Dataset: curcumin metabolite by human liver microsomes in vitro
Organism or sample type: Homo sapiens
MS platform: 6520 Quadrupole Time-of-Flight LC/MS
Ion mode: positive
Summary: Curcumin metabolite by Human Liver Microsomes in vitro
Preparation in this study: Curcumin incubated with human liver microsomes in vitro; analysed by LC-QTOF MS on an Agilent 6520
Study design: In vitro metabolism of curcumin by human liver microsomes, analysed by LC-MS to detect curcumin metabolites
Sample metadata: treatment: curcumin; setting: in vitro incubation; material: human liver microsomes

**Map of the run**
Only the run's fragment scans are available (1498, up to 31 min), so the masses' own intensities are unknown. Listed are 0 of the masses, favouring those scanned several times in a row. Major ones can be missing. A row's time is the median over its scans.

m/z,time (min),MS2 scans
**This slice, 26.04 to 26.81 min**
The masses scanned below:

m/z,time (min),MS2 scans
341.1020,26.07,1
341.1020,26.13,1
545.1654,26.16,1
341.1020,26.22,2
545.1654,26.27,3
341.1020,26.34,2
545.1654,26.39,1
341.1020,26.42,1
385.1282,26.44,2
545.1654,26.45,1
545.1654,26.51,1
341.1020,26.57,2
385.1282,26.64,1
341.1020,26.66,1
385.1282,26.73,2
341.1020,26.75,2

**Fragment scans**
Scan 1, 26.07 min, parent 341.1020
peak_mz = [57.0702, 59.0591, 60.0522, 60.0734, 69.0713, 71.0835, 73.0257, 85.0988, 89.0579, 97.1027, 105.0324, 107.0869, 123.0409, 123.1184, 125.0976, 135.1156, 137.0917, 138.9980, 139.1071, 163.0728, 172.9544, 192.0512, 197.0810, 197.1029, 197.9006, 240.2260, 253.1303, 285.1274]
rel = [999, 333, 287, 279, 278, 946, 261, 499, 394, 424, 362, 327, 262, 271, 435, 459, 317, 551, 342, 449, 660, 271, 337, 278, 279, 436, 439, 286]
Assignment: Best ion formula, uncertain: C19H17O6+. Much of the strong signal is not assigned to this ion.

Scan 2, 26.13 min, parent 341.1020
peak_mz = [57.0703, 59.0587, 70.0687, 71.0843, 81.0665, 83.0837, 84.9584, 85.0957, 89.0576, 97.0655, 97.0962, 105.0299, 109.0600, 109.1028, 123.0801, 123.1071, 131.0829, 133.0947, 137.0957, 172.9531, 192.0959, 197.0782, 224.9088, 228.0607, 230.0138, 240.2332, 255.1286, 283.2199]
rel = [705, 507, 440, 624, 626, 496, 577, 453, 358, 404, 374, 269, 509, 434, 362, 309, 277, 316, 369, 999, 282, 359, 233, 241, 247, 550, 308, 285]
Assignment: Fragments with one fitting formula: 97.0655 C6H9O+, 71.0843 C5H11+, 57.0703 C4H9+.

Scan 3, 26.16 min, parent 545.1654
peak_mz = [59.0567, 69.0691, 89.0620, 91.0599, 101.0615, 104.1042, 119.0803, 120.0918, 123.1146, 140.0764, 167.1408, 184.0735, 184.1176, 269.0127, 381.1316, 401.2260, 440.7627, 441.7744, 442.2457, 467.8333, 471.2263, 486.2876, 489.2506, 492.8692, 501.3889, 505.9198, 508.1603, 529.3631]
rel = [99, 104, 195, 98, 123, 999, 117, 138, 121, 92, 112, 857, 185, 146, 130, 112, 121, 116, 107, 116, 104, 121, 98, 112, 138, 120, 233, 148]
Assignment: Fragments with one fitting formula: 119.0803 C4H11N2O2+, 69.0691 C5H9+.

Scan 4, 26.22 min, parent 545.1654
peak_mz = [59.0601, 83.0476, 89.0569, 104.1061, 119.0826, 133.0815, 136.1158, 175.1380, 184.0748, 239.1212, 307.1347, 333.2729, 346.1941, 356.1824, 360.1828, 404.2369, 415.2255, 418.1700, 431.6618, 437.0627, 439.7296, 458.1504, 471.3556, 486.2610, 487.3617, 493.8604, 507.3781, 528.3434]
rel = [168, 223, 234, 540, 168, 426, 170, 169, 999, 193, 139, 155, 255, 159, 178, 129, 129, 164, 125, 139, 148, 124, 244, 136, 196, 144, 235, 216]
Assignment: Fragments with one fitting formula: 104.1061 C5H14NO+, 59.0601 C2H7N2+. Commonly read as 104.1061 (choline), though other structures fit.

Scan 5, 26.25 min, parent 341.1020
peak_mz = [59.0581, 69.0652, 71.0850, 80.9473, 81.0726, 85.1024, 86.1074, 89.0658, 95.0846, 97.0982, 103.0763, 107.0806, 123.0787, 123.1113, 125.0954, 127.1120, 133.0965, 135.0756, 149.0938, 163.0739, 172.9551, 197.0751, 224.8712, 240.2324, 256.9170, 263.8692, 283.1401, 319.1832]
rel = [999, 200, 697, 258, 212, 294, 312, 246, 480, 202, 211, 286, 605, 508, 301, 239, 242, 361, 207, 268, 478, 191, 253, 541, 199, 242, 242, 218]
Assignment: Fragments with one fitting formula: 133.0965 C5H13N2O2+, 127.1120 C8H15O+, 107.0806 C3H11N2O2+, 95.0846 C7H11+, 71.0850 C5H11+.

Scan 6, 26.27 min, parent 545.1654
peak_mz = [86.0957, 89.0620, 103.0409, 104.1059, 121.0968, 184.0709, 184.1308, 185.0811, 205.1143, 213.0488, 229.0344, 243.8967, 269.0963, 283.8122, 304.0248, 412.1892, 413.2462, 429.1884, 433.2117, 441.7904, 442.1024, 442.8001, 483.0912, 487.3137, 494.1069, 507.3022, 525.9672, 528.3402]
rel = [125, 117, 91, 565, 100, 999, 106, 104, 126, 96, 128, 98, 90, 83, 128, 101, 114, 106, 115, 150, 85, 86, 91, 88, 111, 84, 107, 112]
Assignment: Fragments with one fitting formula: 121.0968 C4H13N2O2+, 104.1059 C5H14NO+, 86.0957 C5H12N+. Commonly read as 104.1059 (choline), though other structures fit.

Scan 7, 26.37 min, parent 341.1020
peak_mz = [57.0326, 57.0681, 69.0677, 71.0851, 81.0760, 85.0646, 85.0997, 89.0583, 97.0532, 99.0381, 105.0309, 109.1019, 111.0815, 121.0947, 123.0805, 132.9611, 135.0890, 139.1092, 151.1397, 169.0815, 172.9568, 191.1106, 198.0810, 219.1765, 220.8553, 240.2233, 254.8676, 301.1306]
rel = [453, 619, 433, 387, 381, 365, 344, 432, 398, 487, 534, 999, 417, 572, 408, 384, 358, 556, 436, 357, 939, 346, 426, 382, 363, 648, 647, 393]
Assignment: Fragments with one fitting formula: 123.0805 C8H11O+, 71.0851 C5H11+, 57.0326 C3H5O+.

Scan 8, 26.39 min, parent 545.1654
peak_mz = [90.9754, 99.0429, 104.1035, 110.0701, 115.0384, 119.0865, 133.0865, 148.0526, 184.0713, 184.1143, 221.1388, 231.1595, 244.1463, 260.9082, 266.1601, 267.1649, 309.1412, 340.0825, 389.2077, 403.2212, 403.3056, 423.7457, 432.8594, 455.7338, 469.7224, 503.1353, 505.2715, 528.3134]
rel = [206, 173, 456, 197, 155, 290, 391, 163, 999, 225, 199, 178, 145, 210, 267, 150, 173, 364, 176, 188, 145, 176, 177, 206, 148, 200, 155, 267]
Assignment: Fragments with one fitting formula: 133.0865 C6H13O3+, 115.0384 C5H7O3+. Commonly read as 133.0865 (polyethylene glycol unit), though other structures fit.

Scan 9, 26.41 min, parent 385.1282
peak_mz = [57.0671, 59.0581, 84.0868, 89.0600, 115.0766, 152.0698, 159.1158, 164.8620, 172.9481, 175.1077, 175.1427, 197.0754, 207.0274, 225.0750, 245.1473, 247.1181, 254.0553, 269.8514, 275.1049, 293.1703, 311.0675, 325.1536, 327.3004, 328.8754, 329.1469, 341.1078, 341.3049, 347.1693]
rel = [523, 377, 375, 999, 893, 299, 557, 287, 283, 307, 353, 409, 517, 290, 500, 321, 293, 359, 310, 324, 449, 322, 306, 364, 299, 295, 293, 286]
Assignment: Best ion formula, uncertain: C21H21O7+. Much of the strong signal is not assigned to this ion.

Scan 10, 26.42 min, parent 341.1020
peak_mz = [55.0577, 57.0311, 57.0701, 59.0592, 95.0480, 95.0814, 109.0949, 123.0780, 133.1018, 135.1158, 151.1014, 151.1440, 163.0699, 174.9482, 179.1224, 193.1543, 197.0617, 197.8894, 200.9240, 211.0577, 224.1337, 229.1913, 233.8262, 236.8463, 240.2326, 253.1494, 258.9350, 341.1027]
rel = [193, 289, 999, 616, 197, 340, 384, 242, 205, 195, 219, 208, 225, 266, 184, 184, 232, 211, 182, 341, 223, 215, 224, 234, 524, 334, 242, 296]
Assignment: Fragments with one fitting formula: 135.1158 C10H15+, 57.0701 C4H9+.

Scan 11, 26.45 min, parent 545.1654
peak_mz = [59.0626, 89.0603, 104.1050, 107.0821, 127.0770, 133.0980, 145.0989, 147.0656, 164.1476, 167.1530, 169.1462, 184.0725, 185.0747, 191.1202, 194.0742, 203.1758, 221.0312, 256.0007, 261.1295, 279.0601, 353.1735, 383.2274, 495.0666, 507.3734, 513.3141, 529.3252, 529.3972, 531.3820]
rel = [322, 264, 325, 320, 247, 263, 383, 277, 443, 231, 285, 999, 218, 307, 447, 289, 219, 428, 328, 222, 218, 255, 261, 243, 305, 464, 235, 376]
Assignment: Fragments with one fitting formula: 167.1530 C10H19N2+, 89.0603 C4H9O2+. Commonly read as 89.0603 (polyethylene glycol unit), though other structures fit.

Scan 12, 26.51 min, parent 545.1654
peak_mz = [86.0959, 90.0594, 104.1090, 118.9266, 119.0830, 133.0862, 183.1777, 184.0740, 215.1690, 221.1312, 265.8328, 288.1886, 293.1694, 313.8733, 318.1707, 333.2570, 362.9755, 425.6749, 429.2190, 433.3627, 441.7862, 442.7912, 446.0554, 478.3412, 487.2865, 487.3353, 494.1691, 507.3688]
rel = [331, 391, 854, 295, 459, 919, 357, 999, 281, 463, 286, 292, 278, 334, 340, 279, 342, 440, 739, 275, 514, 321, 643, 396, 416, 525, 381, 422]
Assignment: Fragments with one fitting formula: 133.0862 C6H13O3+, 86.0959 C5H12N+. Commonly read as 133.0862 (polyethylene glycol unit), though other structures fit.

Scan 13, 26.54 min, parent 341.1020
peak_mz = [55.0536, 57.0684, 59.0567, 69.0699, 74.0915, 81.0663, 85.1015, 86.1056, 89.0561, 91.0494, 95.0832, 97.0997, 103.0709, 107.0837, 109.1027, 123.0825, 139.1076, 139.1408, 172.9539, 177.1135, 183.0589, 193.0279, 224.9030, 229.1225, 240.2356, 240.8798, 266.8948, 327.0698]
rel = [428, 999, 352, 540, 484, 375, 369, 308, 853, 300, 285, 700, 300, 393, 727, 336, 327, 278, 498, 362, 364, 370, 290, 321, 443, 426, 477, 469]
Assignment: Fragments with one fitting formula: 85.1015 C6H13+, 69.0699 C5H9+, 55.0536 C4H7+.

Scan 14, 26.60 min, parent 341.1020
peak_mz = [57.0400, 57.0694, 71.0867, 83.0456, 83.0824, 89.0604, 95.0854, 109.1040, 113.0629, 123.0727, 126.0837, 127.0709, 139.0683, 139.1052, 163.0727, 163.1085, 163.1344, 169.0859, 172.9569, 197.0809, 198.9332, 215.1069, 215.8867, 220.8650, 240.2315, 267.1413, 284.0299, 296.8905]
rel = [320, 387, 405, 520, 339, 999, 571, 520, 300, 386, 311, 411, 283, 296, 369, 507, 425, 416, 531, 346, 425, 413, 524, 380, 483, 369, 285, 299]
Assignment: Fragments with one fitting formula: 95.0854 C7H11+, 89.0604 C4H9O2+, 57.0694 C4H9+. Commonly read as 89.0604 (polyethylene glycol unit), though other structures fit.

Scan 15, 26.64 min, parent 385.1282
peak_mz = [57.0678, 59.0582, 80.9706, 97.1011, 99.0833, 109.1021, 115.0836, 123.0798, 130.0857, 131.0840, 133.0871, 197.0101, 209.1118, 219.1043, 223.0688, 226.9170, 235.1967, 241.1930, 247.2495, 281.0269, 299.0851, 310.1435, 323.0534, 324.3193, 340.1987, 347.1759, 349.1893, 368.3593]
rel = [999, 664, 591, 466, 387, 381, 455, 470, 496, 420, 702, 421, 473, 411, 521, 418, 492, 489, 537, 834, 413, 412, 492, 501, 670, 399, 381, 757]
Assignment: Best ion formula, uncertain: C21H21O7+. Much of the strong signal is not assigned to this ion.

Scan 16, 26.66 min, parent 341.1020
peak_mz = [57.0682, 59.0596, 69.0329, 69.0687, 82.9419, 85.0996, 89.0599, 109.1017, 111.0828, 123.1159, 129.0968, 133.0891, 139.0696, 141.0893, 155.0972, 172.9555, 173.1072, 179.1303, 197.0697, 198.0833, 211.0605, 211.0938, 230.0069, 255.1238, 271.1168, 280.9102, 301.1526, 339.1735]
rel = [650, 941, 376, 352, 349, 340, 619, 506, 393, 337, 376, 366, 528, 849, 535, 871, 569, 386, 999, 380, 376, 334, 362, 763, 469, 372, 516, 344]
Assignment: Best ion formula, uncertain: C19H17O6+. The call may need more than this one scan. Much of the strong signal is not assigned to this ion.

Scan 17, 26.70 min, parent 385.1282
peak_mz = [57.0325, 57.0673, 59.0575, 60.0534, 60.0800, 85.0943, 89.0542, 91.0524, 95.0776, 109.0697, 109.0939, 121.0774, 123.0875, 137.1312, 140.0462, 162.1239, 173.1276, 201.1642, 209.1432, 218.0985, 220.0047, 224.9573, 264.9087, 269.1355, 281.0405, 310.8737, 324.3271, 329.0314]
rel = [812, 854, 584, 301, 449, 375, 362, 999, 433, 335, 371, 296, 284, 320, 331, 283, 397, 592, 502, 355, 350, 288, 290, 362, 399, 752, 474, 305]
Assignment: Fragments with one fitting formula: 60.0800 C3H10N+, 57.0325 C3H5O+.

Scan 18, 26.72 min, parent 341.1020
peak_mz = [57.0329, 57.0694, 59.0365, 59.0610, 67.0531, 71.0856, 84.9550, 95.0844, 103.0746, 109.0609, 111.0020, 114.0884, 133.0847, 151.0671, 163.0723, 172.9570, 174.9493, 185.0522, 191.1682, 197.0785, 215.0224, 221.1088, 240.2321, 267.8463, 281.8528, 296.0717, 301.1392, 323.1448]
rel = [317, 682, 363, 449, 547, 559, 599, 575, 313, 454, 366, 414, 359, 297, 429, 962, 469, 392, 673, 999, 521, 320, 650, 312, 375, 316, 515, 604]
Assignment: Fragments with one fitting formula: 95.0844 C7H11+, 71.0856 C5H11+, 59.0610 C2H7N2+, 57.0694 C4H9+, 57.0329 C3H5O+.

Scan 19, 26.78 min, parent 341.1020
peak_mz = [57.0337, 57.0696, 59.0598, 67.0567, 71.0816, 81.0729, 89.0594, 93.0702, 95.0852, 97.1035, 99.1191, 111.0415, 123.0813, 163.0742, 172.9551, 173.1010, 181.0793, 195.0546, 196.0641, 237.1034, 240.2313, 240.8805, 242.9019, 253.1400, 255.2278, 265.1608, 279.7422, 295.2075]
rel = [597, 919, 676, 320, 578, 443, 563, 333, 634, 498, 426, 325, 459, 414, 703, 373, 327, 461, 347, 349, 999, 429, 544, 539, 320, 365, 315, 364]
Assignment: Fragments with one fitting formula: 95.0852 C7H11+, 93.0702 C7H9+, 89.0594 C4H9O2+, 59.0598 C2H7N2+, 57.0696 C4H9+, 57.0337 C3H5O+. Commonly read as 89.0594 (polyethylene glycol unit), though other structures fit.

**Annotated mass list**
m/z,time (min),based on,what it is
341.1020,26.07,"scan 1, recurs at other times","tentatively C19H17O6+ (the spectrum may be mixed) (perhaps background, or a peak's tail)"
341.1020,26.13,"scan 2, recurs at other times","no label (perhaps background, or a peak's tail)"
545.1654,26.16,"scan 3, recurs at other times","no label (perhaps background, or a peak's tail)"
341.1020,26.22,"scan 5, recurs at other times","no label (perhaps background, or a peak's tail)"
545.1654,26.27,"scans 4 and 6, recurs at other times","no label (perhaps background, or a peak's tail)"
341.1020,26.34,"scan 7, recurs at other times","no label (perhaps background, or a peak's tail)"
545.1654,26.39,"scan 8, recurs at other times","no label (perhaps background, or a peak's tail)"
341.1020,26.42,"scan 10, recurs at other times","no label (perhaps background, or a peak's tail)"
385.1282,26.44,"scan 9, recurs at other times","tentatively C21H21O7+ (the spectrum may be mixed) (perhaps background, or a peak's tail)"
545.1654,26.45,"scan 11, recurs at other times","no label (perhaps background, or a peak's tail)"
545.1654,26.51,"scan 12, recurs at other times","no label (perhaps background, or a peak's tail)"
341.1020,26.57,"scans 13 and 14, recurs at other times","no label (perhaps background, or a peak's tail)"
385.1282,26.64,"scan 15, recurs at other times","tentatively C21H21O7+ (the spectrum may be mixed) (perhaps background, or a peak's tail)"
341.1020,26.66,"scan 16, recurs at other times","tentatively C19H17O6+ (the spectrum may be mixed) (perhaps background, or a peak's tail)"
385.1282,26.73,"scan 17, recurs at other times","no label (perhaps background, or a peak's tail)"
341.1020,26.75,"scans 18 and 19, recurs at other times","no label (perhaps background, or a peak's tail)"